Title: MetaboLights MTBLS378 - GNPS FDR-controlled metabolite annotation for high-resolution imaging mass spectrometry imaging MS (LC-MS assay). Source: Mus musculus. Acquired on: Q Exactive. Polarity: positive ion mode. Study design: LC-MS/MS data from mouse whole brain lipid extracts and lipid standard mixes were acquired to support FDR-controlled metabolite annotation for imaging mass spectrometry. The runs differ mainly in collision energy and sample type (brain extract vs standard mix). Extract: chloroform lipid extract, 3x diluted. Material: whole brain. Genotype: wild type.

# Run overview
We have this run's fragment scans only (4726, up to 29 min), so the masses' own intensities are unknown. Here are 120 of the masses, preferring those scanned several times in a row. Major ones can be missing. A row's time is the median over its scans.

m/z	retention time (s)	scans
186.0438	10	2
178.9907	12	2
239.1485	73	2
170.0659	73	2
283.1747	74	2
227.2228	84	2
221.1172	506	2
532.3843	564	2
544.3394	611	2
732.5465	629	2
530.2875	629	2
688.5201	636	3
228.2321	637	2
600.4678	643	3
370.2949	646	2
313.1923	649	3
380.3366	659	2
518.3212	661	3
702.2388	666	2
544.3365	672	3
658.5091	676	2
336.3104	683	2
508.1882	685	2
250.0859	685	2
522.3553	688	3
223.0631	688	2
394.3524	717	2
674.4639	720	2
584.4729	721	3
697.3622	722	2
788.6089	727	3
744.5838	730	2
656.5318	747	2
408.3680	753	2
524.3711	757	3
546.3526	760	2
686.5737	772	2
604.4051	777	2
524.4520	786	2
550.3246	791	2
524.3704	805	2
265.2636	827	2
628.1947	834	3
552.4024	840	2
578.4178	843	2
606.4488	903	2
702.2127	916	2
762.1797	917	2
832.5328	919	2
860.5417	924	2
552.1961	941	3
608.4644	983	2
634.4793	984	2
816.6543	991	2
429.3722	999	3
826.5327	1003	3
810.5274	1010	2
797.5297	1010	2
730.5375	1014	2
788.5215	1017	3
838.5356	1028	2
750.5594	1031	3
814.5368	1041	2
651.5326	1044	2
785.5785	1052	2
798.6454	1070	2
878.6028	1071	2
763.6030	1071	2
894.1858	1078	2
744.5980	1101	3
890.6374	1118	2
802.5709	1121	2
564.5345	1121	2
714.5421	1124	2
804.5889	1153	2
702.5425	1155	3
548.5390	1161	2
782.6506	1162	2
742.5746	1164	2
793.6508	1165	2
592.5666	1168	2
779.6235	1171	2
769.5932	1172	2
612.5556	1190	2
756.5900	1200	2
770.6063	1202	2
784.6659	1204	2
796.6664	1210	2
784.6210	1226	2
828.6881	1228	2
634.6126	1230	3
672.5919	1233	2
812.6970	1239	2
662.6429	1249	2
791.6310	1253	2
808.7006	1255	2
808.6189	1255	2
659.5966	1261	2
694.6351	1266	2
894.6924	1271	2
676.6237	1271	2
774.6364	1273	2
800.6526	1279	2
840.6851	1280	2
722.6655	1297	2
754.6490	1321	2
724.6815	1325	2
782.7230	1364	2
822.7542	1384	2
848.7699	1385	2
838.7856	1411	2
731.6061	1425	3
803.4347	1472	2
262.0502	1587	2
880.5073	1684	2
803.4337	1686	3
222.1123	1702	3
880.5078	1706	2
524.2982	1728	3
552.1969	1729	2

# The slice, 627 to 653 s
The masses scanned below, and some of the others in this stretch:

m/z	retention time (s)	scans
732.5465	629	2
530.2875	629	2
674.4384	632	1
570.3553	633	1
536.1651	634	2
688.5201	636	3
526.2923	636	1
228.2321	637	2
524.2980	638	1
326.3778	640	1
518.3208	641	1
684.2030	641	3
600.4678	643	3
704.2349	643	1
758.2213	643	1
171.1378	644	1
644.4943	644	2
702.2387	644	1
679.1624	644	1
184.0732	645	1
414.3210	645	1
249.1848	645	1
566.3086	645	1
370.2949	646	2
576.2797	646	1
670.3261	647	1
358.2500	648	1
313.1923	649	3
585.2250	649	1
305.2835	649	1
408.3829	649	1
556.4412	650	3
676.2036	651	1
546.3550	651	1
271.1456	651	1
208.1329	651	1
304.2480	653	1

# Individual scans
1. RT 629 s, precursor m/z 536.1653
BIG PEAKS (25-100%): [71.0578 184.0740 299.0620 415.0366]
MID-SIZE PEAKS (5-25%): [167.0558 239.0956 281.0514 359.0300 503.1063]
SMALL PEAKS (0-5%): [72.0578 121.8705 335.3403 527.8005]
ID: Reads as siloxane background ion.

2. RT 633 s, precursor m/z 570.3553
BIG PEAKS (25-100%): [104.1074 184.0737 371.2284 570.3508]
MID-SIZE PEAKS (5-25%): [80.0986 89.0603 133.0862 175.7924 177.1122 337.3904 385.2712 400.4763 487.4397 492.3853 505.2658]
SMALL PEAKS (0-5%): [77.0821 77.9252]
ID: LPC 22:5, C30H52NO7P, [M+H]+; lysophosphatidylcholine by its class-specific fragments.
Fragment ions: 104.1074: C5H14NO+; 385.2712: C18H42O6P+; 570.3508: precursor

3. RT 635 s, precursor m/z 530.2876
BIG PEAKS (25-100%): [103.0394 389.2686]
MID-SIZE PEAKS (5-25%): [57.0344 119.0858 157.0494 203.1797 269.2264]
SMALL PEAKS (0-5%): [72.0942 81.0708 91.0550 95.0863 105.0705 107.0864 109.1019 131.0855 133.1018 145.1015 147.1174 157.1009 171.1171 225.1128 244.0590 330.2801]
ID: Ion formula C26H45NO8P+; adduct and structure open. Class: Glycerophospholipids.
Fragment ions: 57.0344: C3H5O+; 103.0394: C4H7O3+; 119.0858: C9H11+; 131.0855: C10H11+; 157.0494: C7H9O4+; 203.1797: C15H23+; 269.2264: C20H29+; 330.2801: C22H36NO+; 389.2686: C24H37O4+

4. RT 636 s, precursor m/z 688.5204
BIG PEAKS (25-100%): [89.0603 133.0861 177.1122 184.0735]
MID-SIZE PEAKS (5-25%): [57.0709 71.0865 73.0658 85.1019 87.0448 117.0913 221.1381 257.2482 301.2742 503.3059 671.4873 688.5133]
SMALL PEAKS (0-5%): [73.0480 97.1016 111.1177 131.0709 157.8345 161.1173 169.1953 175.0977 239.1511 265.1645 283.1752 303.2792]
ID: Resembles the [M+NH4]+ spectrum of Polidocanol (CCCCCCCCCCCCOCCOCCOCCOCCOCCOCCOCCOCCOCCO, m/z 600.4681); the precursor differs by +C4H8O2. (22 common, 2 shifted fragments) Ion C34H74NO12+, neutral C34H70O12. The formula is firmer than the structure.
Fragment ions: 57.0709: C4H9+; 71.0865: C5H11+; 73.0658: C4H9O+; 85.1019: C6H13+; 87.0448: C4H7O2+; 89.0603: C4H9O2+; 97.1016: C7H13+; 111.1177: C8H15+; 117.0913: C6H13O2+; 131.0709: C6H11O3+; 133.0861: C6H13O3+; 161.1173: C8H17O3+; 169.1953: C12H25+; 177.1122: C8H17O4+; 221.1381: C10H21O5+; 257.2482: C16H33O2+; 265.1645: C12H25O6+; 283.1752: C12H27O7+; 301.2742: C18H37O3+; 503.3059: C22H47O12+; 688.5133: precursor

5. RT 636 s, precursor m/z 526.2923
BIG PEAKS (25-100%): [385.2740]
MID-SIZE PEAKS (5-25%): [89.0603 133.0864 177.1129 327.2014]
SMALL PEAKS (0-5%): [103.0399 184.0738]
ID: [M+H]+ of LPE 22:6, C27H44NO7P (rule-based lipid annotation).
Fragment ions: 385.2740: C25H37O3+

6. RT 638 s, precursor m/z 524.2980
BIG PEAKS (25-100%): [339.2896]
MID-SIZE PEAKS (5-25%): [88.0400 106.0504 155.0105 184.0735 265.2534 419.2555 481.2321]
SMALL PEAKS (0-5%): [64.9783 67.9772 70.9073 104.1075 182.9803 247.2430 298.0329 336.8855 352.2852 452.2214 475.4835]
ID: Lipid LPS 18:1 (C24H46NO9P, [M+H]+); chains and positions are not fixed.
Fragment ions: 88.0400: C3H6NO2+; 104.1075: C5H14NO+; 106.0504: C3H8NO3+; 155.0105: C3H8O5P+; 265.2534: C18H33O+; 339.2896: C21H39O3+; 352.2852: C21H38NO3+; 419.2555: C21H40O6P+

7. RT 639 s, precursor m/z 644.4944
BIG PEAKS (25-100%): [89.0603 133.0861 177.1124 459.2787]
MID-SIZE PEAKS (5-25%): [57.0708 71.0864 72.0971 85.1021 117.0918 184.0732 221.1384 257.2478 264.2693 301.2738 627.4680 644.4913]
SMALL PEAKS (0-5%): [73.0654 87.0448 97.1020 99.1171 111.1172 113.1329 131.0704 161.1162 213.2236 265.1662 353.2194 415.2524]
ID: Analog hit: Polidocanol | CCCCCCCCCCCCOCCOCCOCCOCCOCCOCCOCCOCCOCCO | [M+NH4]+ | delta +44.0262 | +C2H4O. 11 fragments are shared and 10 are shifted. That gives C32H66O11 ([M+NH4]+). Treat the relationship as a lead only.
Fragment ions: 57.0708: C4H9+; 71.0864: C5H11+; 73.0654: C4H9O+; 85.1021: C6H13+; 87.0448: C4H7O2+; 89.0603: C4H9O2+; 97.1020: C7H13+; 99.1171: C7H15+; 111.1172: C8H15+; 113.1329: C8H17+; 117.0918: C6H13O2+; 131.0704: C6H11O3+; 133.0861: C6H13O3+; 177.1124: C8H17O4+; 221.1384: C10H21O5+; 257.2478: C16H33O2+; 301.2738: C18H37O3+; 415.2524: C18H39O10+; 459.2787: C20H43O11+; 627.4680: C32H67O11+; 644.4913: precursor

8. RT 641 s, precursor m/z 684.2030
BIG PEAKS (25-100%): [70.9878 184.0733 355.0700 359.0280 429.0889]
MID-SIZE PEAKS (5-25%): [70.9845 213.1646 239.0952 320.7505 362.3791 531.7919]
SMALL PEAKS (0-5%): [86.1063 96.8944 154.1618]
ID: Reads as siloxane background ion.

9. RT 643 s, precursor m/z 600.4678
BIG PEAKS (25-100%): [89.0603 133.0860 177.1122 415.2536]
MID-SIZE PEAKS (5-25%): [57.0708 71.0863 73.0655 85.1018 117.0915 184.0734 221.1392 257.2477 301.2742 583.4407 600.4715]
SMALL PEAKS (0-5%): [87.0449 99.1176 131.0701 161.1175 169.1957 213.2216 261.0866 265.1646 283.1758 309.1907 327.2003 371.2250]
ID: C30H62O10, seen as [M+NH4]+. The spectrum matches Polidocanol, C(COCCOCCOCCOCCOCCO)OCCOCCOCCOCCCCCCCCCCCC (MSI level 2). Chain, branch and double-bond positions are not determined.
Fragment ions: 57.0708: C4H9+; 71.0863: C5H11+; 73.0655: C4H9O+; 85.1018: C6H13+; 87.0449: C4H7O2+; 89.0603: C4H9O2+; 99.1176: C7H15+; 117.0915: C6H13O2+; 131.0701: C6H11O3+; 133.0860: C6H13O3+; 161.1175: C8H17O3+; 169.1957: C12H25+; 177.1122: C8H17O4+; 213.2216: C14H29O+; 221.1392: C10H21O5+; 257.2477: C16H33O2+; 265.1646: C12H25O6+; 283.1758: C12H27O7+; 301.2742: C18H37O3+; 309.1907: C14H29O7+; 327.2003: C14H31O8+; 415.2536: C18H39O10+; 583.4407: C30H63O10+; 600.4715: precursor

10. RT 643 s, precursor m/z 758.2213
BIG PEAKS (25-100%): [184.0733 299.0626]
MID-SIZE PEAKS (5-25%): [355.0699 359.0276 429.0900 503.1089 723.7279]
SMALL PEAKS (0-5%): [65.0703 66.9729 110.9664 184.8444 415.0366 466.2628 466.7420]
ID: Reads as siloxane background ion.

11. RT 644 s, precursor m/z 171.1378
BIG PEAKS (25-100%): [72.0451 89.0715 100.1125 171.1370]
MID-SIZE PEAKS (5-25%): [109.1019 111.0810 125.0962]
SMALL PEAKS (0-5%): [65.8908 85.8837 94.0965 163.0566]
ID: C10H19O2+; most likely C10H18O2 as [M+H]+. No structure assigned. Some main peaks are unassigned, so the spectrum may be mixed.

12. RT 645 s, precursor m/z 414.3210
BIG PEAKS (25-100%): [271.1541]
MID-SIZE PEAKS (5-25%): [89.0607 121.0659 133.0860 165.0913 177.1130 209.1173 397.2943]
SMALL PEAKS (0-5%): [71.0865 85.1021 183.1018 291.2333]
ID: C23H44NO5+; most likely C23H40O5 as [M+NH4]+. No structure assigned.
Fragment ions: 165.0913: C10H13O2+; 209.1173: C12H17O3+; 271.1541: C14H23O5+; 397.2943: C23H41O5+

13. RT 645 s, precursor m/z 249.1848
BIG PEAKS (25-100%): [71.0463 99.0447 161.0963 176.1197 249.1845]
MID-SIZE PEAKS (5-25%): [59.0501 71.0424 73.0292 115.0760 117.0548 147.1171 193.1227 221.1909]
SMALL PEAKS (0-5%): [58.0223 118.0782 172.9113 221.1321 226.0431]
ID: Ion formula C16H25O2+; adduct and structure open.
Fragment ions: 59.0501: C3H7O+; 73.0292: C3H5O2+; 99.0447: C5H7O2+; 115.0760: C6H11O2+; 147.1171: C11H15+; 161.0963: C11H13O+; 176.1197: C12H16O+•; 193.1227: C12H17O2+; 221.1909: C15H25O+; 249.1845: precursor

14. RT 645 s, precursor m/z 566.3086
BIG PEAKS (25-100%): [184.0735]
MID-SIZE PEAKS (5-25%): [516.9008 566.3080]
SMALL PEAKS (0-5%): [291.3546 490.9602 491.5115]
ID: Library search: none. Formula candidates: C31H45NNaO7+ 0.13.

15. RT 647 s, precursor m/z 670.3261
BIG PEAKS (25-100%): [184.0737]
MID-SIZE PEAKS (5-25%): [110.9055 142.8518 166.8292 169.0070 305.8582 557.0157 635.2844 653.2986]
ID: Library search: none. No confident formula.

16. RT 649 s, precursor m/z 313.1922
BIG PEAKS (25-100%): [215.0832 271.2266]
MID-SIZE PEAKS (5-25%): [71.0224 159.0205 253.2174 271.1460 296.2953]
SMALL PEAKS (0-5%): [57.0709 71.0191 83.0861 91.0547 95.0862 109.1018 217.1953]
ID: Best ion formula, uncertain: C17H30O3P+. A better scan would help confirm this.
Fragment ions: 159.0205: C6H8O3P+; 215.0832: C10H16O3P+; 271.1460: C14H24O3P+

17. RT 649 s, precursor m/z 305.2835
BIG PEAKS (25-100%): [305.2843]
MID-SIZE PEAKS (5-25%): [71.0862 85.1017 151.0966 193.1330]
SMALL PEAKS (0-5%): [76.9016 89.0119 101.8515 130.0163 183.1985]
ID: Best ion formula, uncertain: C21H37O+.

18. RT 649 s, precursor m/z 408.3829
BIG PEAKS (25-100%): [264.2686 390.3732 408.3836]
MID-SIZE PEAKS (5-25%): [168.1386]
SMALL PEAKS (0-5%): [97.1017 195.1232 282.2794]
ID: Ion formula C26H50NO2+; adduct and structure open.
Fragment ions: 168.1386: C10H18NO+; 264.2686: C18H34N+; 282.2794: C18H36NO+; 390.3732: C26H48NO+; 408.3836: precursor

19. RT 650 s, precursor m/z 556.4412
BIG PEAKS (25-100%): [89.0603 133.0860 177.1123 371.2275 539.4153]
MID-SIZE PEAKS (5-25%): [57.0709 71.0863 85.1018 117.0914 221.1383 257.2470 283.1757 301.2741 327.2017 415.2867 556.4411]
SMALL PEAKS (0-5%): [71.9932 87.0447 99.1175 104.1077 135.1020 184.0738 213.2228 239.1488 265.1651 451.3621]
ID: [M+NH4]+ of C28H58O9; a weak lead is Octaethylene glycol monododecyl ether, CCCCCCCCCCCCOCCOCCOCCOCCOCCOCCOCCOCCO or something close to it. Class: Organooxygen compounds.
Fragment ions: 57.0709: C4H9+; 71.0863: C5H11+; 85.1018: C6H13+; 89.0603: C4H9O2+; 117.0914: C6H13O2+; 133.0860: C6H13O3+; 177.1123: C8H17O4+; 221.1383: C10H21O5+; 257.2470: C16H33O2+; 283.1757: C12H27O7+; 301.2741: C18H37O3+; 327.2017: C14H31O8+; 371.2275: C16H35O9+; 451.3621: C24H51O7+; 539.4153: C28H59O9+; 556.4411: precursor

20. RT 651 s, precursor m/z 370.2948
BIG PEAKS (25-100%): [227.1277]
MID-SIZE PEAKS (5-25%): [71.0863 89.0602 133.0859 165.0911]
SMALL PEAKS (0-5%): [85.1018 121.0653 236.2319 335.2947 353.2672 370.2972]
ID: Ion formula C21H40NO4+; adduct and structure open.
Fragment ions: 71.0863: C5H11+; 165.0911: C10H13O2+; 227.1277: C12H19O4+; 370.2972: precursor

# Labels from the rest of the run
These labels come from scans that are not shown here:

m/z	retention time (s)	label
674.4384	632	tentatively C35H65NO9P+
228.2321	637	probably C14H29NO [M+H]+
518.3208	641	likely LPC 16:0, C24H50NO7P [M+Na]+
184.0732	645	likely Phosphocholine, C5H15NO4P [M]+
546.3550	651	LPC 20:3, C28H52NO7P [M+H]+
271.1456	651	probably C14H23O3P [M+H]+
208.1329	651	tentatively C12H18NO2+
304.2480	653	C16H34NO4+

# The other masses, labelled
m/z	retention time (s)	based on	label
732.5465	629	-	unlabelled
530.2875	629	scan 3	C26H45NO8P+
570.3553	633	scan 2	LPC 22:5, C30H52NO7P [M+H]+
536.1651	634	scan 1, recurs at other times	probably a siloxane background ion (perhaps background, or a peak's tail)
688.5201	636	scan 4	probably C34H70O12 [M+NH4]+
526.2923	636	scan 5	LPE 22:6, C27H44NO7P [M+H]+
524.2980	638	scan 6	LPS 18:1, C24H46NO9P [M+H]+
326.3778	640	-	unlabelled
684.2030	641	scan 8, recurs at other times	probably a siloxane background ion (perhaps background, or a peak's tail)
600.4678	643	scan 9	putatively Polidocanol or an isomer, C30H62O10 [M+NH4]+, usually a lab contaminant
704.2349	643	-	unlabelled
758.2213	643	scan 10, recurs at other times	probably a siloxane background ion (perhaps background, or a peak's tail)
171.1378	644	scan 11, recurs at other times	probably C10H18O2 [M+H]+ (the spectrum may be mixed) (perhaps background, or a peak's tail)
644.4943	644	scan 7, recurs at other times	probably C32H66O11 [M+NH4]+ (perhaps background, or a peak's tail)
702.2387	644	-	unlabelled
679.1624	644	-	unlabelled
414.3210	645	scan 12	probably C23H40O5 [M+NH4]+
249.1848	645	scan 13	C16H25O2+
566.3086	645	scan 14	unlabelled
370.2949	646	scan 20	C21H40NO4+
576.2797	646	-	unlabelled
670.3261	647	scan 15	unlabelled
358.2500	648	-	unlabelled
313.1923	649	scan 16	tentatively C17H30O3P+
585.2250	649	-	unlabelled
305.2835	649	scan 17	tentatively C21H37O+
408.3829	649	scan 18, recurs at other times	C26H50NO2+ (perhaps background, or a peak's tail)
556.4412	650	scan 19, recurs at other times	tentatively Octaethylene glycol monododecyl ether or an isomer, C28H58O9 [M+NH4]+, usually a lab contaminant (perhaps background, or a peak's tail)
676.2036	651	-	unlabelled